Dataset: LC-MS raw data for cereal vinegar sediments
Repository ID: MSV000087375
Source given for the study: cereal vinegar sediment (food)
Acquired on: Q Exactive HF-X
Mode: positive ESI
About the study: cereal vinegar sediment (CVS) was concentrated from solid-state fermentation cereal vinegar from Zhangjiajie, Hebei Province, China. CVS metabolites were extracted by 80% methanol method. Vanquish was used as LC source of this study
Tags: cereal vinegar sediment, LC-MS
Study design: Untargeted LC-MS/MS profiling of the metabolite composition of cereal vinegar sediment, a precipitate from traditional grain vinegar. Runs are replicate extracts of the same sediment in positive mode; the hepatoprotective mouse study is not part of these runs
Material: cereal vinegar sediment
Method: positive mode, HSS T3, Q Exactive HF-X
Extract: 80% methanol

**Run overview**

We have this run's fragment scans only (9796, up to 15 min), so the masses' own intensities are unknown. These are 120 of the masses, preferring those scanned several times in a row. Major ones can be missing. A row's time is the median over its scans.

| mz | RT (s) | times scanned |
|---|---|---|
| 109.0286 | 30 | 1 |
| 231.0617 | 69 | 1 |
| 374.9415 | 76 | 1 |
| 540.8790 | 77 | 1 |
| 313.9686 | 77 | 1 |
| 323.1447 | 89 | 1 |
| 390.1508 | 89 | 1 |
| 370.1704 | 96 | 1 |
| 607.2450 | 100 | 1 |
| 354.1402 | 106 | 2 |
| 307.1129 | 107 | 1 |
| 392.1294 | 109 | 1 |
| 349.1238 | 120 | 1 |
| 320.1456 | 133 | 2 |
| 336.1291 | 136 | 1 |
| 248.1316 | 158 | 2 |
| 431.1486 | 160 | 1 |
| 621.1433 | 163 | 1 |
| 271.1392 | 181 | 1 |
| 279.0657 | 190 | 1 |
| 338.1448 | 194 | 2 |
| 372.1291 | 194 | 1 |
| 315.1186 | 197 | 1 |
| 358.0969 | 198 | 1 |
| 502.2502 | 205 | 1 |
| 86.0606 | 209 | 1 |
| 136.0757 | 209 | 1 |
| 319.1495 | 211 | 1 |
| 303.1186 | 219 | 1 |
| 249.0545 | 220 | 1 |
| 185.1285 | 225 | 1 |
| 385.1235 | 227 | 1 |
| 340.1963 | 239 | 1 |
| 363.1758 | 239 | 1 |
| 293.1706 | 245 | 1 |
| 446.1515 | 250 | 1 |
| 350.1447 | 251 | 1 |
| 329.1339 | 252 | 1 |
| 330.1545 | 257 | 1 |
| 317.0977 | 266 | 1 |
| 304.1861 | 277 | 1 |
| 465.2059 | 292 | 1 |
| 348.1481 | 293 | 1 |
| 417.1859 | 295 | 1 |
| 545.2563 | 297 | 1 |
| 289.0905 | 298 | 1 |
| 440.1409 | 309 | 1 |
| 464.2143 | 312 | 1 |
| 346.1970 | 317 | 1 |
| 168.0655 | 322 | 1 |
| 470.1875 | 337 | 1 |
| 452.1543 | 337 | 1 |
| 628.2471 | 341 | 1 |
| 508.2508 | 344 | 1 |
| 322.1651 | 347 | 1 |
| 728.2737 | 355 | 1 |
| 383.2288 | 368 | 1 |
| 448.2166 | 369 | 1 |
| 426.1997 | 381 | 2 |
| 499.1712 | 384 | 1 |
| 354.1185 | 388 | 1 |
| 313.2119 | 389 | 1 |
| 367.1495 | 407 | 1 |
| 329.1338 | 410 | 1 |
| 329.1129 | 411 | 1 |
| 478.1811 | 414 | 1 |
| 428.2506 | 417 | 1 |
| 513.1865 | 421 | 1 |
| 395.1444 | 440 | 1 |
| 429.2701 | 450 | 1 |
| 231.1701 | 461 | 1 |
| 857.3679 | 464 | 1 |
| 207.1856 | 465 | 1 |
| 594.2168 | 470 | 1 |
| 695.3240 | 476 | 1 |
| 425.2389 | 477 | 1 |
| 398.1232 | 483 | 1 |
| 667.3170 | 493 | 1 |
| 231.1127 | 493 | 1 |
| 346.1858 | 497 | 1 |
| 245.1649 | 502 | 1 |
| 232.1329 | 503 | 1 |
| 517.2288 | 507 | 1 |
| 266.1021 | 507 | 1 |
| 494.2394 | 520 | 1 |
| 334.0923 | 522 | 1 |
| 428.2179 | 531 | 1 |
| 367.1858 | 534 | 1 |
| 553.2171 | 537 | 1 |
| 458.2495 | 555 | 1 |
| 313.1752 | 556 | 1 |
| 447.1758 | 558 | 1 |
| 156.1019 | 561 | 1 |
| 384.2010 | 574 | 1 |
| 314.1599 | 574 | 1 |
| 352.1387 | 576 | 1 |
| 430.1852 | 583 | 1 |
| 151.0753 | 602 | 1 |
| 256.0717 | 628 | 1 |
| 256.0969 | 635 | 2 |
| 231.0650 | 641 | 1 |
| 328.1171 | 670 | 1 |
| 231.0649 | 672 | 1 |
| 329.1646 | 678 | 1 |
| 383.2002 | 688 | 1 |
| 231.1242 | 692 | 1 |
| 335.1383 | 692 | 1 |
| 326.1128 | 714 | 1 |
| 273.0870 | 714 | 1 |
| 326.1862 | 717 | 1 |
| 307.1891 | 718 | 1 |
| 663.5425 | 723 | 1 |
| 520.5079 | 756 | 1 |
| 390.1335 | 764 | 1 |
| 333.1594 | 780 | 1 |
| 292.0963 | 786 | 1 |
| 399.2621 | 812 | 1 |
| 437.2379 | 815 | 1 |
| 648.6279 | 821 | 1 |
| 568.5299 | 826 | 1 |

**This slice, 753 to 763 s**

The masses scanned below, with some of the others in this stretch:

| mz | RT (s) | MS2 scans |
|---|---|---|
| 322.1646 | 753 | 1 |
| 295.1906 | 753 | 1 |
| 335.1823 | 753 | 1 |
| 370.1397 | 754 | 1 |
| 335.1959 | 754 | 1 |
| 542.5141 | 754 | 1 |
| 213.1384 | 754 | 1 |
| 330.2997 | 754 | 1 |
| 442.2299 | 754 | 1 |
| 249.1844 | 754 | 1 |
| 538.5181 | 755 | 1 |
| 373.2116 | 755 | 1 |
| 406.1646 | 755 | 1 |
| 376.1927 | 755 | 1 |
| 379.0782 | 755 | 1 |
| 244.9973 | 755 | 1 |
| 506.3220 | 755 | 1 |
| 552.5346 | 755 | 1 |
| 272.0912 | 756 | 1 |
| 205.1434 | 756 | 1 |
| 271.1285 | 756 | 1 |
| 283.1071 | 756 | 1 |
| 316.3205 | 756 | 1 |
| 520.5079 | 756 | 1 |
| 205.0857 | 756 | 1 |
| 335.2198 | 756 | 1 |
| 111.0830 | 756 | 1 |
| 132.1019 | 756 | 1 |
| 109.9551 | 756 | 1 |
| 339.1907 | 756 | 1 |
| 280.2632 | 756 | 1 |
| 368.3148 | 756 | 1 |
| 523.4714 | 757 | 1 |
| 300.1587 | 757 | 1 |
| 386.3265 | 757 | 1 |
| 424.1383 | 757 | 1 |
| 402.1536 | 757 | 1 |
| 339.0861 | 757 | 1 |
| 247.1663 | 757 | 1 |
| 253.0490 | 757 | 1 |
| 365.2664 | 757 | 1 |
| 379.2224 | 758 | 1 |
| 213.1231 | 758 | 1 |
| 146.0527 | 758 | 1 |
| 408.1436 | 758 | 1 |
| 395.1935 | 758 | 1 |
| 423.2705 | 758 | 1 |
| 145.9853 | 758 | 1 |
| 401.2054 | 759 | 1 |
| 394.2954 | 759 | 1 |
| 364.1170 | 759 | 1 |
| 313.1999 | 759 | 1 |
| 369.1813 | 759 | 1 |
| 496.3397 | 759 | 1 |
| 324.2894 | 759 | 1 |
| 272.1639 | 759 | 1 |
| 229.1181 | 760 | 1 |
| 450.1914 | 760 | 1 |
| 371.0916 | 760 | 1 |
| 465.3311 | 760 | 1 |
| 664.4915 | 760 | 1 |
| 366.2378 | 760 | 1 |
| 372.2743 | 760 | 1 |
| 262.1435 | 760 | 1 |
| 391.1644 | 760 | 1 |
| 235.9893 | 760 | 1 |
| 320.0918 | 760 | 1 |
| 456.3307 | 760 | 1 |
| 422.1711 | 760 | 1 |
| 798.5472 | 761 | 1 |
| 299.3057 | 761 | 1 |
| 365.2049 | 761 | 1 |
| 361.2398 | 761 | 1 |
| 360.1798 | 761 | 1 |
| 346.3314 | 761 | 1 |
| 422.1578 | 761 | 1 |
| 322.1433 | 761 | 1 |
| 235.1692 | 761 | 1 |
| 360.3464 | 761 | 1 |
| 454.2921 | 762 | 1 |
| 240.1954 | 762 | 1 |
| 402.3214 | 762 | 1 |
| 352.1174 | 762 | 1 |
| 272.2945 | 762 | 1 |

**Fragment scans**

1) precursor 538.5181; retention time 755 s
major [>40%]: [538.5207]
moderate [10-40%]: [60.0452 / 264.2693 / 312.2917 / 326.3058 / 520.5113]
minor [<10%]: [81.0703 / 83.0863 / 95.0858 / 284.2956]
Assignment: [M+H]+ of Cer 18:1;O2/16:0, C34H67NO3 (rule-based lipid annotation).

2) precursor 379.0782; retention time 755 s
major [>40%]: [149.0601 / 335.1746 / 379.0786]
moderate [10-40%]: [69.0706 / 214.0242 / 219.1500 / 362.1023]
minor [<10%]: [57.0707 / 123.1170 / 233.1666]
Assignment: By mass alone: 123.1170 C9H15+, 69.0706 C5H9+, 57.0707 C4H9+.

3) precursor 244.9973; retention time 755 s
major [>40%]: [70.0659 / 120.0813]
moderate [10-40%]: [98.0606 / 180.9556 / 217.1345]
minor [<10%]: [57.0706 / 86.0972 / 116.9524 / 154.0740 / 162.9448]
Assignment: No annotation.

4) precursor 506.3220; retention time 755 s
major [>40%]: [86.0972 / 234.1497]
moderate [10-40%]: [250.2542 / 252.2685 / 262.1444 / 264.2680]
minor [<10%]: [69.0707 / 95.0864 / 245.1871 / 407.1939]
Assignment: By mass alone: 95.0864 C7H11+, 86.0972 C5H12N+, 69.0707 C5H9+. Formula candidates: C27H44N3O6+ 0.29.

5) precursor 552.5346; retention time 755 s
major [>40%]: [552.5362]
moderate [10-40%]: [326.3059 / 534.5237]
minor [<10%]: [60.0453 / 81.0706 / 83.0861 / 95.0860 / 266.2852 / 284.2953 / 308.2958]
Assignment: A weak lead: Cer 35:0;O3, C35H71NO4, [M+H-H2O]+. (p = 0.54)

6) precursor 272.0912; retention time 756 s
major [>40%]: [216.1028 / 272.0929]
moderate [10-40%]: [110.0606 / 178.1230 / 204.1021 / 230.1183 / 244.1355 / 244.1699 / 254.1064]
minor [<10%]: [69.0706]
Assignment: By mass alone: 110.0606 C6H8NO+, 69.0706 C5H9+. Formula candidates: C15H14NO4+ 0.89. Top candidate: [M+H]+ of C15H13NO4.

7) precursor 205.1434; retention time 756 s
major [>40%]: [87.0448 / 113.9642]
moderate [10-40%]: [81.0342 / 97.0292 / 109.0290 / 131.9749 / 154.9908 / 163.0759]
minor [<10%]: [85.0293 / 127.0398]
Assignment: Ion C10H21O4+, likely [M+H]+ of C10H20O4; structure open.

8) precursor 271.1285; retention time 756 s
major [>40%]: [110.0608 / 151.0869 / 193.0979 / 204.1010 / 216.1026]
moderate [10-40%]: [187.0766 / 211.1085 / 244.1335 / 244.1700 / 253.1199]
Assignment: Losses from the precursor: H2O to 253.1199, C2H4O2 to 211.1085. Tentative composition C12H19N2O5+. A better scan would help confirm this. (p = 0.75)

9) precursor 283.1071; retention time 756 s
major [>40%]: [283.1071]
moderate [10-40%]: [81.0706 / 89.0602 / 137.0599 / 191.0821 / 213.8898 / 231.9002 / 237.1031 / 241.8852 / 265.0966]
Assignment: Losses from the precursor: CH2O2 to 237.1031. By mass alone: 89.0602 C4H9O2+, 81.0706 C6H9+.

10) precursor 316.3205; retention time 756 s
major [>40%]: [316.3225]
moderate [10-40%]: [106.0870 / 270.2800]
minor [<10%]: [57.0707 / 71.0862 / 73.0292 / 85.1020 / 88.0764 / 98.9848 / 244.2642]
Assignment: The ion is C19H42NO2+. (p = 0.94).
Chance of each structure: FA 19:0, CCCCCCCCCCCCCCCCCCC(=O)O as [M+NH4]+, p=0.18 | 2-[2-hydroxyethyl(pentadecyl)amino]ethanol, CCCCCCCCCCCCCCCN(CCO)CCO as [M+H]+, p=0.18 | Methyl stearate, CCCCCCCCCCCCCCCCCC(=O)OC as [M+NH4]+, p=0.11 | none of these, p=0.53

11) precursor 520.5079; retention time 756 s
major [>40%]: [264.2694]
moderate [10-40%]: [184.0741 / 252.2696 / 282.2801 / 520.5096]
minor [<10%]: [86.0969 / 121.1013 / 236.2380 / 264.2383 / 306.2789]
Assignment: Appears at about the same time as scan 1, and together they fit one molecule, C34H67NO3, as [M+H]+ there and [M+H-H2O]+ here. That would make the ion C34H66NO2+.

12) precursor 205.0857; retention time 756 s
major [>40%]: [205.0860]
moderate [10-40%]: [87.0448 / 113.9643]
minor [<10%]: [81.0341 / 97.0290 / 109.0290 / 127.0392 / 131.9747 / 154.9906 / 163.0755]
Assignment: Losses from the precursor: C2H2O to 163.0755. Tentative composition C12H13O3+.

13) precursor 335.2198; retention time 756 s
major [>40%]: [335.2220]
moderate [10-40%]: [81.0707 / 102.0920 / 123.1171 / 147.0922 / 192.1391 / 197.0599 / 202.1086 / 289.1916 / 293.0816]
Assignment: By mass alone: 147.0922 C9H11N2+, 123.1171 C9H15+, 102.0920 C5H12NO+, 81.0707 C6H9+.

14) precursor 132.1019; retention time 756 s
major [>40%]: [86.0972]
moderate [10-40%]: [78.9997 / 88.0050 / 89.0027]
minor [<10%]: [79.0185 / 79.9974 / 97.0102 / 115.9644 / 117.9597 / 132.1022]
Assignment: Ion C6H14NO2+, likely [M+H]+ of C6H13NO2; structure open. (p = 0.98).
Chance of each structure for C6H13NO2 [M+H]+: Leucine, CC(C)CC(N)C(=O)O, p=0.13 | Isoleucine, CCC(C)C(N)C(=O)O, p=0.06 | Norleucine, CCCCC(N)C(=O)O, p=0.04 | none of these, p=0.77

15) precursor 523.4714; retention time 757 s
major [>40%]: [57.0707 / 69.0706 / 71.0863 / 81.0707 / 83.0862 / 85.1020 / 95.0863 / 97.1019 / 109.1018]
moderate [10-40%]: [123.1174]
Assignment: The ion is C33H63O4+. (p = 1.00) Likely class: Glycerolipids.

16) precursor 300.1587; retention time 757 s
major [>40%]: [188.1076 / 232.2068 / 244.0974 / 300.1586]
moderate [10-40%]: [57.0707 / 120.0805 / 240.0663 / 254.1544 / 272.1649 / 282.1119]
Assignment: The ion is C18H22NO3+. (p = 0.99)

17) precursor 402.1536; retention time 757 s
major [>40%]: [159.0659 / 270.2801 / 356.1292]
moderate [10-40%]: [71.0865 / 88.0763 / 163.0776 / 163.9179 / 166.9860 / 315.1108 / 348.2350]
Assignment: By mass alone: 159.0659 C7H11O4+, 88.0763 C4H10NO+.

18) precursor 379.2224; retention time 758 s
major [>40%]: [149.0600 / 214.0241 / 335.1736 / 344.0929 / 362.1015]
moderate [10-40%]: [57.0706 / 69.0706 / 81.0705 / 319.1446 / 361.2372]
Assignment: By mass alone: 81.0705 C6H9+, 69.0706 C5H9+, 57.0706 C4H9+.

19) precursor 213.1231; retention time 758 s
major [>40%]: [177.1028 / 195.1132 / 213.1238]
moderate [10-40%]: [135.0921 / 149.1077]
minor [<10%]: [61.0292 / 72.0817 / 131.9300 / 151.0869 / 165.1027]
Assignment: Ion C10H17N2O3+, likely [M+H]+ of C10H16N2O3; structure open. (p = 0.99). Likely class: Diazines.
Chance of each structure for C10H16N2O3 [M+H]+: Cc1cnc(C)c(CC(O)C(O)CO)n1 (in silico), p=0.08 | 4-(5,6-dimethylpyrazin-2-yl)butane-1,2,3-triol, Cc1ncc(CC(O)C(O)CO)nc1C, p=0.07 | Cc1cnc(CC(O)C(O)CO)c(C)n1 (in silico), p=0.04 | none of these, p=0.81

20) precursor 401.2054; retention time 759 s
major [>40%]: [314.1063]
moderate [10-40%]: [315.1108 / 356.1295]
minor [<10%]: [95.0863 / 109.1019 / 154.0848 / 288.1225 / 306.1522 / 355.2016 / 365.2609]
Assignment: By mass alone: 109.1019 C8H13+, 95.0863 C7H11+.

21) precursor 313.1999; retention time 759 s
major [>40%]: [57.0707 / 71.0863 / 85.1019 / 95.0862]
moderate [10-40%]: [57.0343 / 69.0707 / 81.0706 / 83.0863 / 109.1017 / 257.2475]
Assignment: Tentative composition C17H29O5+. This spectrum alone may not be enough to confirm it. (p = 0.60)

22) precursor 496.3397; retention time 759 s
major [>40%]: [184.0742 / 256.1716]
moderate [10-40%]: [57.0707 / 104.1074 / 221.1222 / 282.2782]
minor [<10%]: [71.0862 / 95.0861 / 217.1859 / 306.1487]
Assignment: Lipid: LPC 16:0 (C24H50NO7P, [M+H]+). The spectrum gives chain length, not branching or attachment site.

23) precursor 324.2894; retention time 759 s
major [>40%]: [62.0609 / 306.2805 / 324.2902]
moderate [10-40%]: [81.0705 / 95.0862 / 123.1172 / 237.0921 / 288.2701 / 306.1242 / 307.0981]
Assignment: NAE 18:2, C20H37NO2, [M+H]+; N-acylethanolamine by its class-specific fragments.

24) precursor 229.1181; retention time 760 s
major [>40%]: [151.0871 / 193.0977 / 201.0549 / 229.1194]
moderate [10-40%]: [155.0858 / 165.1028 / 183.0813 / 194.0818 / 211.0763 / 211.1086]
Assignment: Ion C10H17N2O4+, likely [M+H]+ of C10H16N2O4; structure open. (p = 0.98) Likely class: Diazines.

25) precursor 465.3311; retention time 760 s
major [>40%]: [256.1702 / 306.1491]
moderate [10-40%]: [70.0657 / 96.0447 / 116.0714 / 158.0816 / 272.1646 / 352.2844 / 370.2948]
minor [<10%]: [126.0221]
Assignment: By mass alone: 158.0816 C7H12NO3+, 116.0714 C5H10NO2+, 96.0447 C5H6NO+, 70.0657 C4H8N+.

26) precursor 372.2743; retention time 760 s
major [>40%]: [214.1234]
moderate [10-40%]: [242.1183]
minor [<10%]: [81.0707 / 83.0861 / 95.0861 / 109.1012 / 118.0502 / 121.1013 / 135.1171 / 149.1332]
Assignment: By mass alone: 121.1013 C9H13+, 109.1012 C8H13+, 95.0861 C7H11+, 83.0861 C6H11+, 81.0707 C6H9+. Formula candidates: C20H38NO5+ 0.37.

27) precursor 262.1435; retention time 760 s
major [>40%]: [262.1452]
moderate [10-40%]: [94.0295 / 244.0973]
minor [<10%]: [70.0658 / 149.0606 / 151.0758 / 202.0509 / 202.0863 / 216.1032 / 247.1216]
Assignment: Losses from the precursor: C2H6O to 216.1032. The ion is C15H20NO3+. (p = 0.95)

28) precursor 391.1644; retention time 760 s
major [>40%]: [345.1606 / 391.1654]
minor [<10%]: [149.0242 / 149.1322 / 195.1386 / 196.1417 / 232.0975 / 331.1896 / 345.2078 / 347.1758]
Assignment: Losses from the precursor: CH2O2 to 345.1606. Formula candidates: C15H27N4O6S+ 0.13.

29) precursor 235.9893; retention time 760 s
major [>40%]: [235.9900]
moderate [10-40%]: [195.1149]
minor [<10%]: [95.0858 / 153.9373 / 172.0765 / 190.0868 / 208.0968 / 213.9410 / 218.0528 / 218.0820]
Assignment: Not annotated.

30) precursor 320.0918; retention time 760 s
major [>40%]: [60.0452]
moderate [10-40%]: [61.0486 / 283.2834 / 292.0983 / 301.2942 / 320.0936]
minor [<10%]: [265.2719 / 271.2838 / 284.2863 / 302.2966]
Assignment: Losses from the precursor: CO to 292.0983. By mass alone: 60.0452 C2H6NO+. Formula candidates: C19H14NO4+ 0.42.

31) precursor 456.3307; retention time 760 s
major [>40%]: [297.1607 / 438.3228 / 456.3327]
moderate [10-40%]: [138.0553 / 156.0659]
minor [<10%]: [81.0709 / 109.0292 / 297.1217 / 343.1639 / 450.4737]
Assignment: Losses from the precursor: H2O to 438.3228. By mass alone: 156.0659 C7H10NO3+, 138.0553 C7H8NO2+, 109.0292 C6H5O2+.

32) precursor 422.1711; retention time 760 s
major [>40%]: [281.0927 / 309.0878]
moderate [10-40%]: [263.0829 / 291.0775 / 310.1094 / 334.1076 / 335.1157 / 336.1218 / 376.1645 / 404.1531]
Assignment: Formula candidates: C23H24N3O5+ 0.90. Top candidate: [M+H]+ of C23H23N3O5.

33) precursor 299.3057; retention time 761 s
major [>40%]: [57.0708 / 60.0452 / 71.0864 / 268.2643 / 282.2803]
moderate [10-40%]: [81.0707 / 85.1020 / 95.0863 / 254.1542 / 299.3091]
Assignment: Ion C18H39N2O+, likely [M+H]+ of C18H38N2O; structure open. (p = 0.85)

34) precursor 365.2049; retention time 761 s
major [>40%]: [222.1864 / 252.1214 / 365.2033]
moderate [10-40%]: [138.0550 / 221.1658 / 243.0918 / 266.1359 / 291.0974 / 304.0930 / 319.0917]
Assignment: Unassigned.

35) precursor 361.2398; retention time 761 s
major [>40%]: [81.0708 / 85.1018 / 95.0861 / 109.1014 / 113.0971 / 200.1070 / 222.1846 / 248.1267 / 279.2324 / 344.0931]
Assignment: By mass alone: 113.0971 C7H13O+, 109.1014 C8H13+, 95.0861 C7H11+, 85.1018 C6H13+, 81.0708 C6H9+.

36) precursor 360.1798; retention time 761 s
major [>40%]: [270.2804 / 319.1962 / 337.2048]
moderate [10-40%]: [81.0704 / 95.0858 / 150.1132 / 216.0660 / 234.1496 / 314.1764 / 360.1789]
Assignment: Losses from the precursor: CH2O2 to 314.1764. Tentative composition C20H26NO5+. This spectrum alone may not be enough to confirm it.

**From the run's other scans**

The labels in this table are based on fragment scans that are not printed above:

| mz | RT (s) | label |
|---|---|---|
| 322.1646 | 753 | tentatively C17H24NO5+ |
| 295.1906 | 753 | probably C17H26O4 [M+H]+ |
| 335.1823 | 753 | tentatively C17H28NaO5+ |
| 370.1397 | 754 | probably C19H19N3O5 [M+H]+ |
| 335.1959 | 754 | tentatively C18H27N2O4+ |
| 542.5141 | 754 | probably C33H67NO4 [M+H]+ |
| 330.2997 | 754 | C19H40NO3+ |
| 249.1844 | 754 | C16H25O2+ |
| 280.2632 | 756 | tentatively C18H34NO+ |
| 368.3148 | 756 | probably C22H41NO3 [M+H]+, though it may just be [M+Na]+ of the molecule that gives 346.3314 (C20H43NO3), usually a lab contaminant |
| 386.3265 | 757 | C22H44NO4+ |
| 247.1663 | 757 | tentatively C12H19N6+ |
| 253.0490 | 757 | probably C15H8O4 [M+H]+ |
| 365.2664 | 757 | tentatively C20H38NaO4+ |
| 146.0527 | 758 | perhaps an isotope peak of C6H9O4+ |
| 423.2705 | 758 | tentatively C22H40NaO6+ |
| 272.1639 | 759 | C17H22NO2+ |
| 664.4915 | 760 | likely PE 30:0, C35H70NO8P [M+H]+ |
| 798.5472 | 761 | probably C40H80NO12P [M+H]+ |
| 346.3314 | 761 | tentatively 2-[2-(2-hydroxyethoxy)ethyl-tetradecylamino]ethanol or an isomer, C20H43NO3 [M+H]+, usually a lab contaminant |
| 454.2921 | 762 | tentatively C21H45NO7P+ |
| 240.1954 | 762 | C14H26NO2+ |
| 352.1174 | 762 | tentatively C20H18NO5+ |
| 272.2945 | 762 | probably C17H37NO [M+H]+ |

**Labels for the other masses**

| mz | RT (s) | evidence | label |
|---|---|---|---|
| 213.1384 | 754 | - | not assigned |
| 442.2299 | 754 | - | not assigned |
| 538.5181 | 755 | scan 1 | Cer 18:1;O2/16:0, C34H67NO3 [M+H]+ |
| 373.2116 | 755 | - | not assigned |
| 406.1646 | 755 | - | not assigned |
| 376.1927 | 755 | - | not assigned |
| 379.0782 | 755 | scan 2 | not assigned |
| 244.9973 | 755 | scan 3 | not assigned |
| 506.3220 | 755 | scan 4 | not assigned |
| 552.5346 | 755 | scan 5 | tentatively Cer 35:0;O3, C35H71NO4 [M+H-H2O]+ |
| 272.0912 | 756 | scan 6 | not assigned |
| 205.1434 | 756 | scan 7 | probably C10H20O4 [M+H]+ |
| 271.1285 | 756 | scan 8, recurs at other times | tentatively C12H19N2O5+ (perhaps background, or a peak's tail) |
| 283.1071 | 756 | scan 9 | not assigned |
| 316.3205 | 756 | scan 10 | C19H42NO2+ |
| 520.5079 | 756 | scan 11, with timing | probably [M+H-H2O]+ of the molecule that gives 538.5181 (Cer 18:1;O2/16:0) |
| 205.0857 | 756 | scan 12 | tentatively C12H13O3+ |
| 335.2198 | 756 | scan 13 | not assigned |
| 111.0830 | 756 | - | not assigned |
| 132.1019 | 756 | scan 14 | probably C6H13NO2 [M+H]+ |
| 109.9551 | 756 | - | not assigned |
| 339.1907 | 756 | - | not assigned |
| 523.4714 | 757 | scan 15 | C33H63O4+ |
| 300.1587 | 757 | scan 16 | C18H22NO3+ |
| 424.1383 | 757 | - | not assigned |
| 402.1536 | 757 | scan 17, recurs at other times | not assigned (perhaps background, or a peak's tail) |
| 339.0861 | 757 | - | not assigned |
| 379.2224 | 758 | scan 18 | not assigned |
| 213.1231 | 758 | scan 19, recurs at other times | probably C10H16N2O3 [M+H]+ (perhaps background, or a peak's tail) |
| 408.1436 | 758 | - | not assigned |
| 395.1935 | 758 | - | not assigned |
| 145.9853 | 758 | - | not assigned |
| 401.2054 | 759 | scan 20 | not assigned |
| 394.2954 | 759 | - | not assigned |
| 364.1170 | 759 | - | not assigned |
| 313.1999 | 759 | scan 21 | tentatively C17H29O5+ |
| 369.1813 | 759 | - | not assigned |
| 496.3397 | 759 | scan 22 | LPC 16:0, C24H50NO7P [M+H]+ |
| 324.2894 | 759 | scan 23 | NAE 18:2, C20H37NO2 [M+H]+ |
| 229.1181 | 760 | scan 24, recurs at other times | probably C10H16N2O4 [M+H]+ (perhaps background, or a peak's tail) |
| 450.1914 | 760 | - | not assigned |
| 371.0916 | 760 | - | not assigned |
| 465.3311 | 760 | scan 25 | not assigned |
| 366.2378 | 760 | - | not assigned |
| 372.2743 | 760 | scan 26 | not assigned |
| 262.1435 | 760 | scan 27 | C15H20NO3+ |
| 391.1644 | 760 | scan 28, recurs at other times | not assigned (perhaps background, or a peak's tail) |
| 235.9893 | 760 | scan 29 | not assigned |
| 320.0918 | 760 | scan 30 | not assigned |
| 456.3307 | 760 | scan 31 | not assigned |
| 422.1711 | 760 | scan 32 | not assigned |
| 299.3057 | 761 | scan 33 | probably C18H38N2O [M+H]+ |
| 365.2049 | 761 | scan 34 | not assigned |
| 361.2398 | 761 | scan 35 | not assigned |
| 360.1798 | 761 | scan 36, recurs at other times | tentatively C20H26NO5+ (perhaps background, or a peak's tail) |
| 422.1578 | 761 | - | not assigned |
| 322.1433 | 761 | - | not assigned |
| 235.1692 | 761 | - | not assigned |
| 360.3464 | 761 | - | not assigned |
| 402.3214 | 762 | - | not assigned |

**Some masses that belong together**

- At 755 s, 2 masses probably come from one molecule, Cer 18:1;O2/16:0 (C34H67NO3): 538.5181 [M+H]+ and 520.5079 [M+H-H2O]+.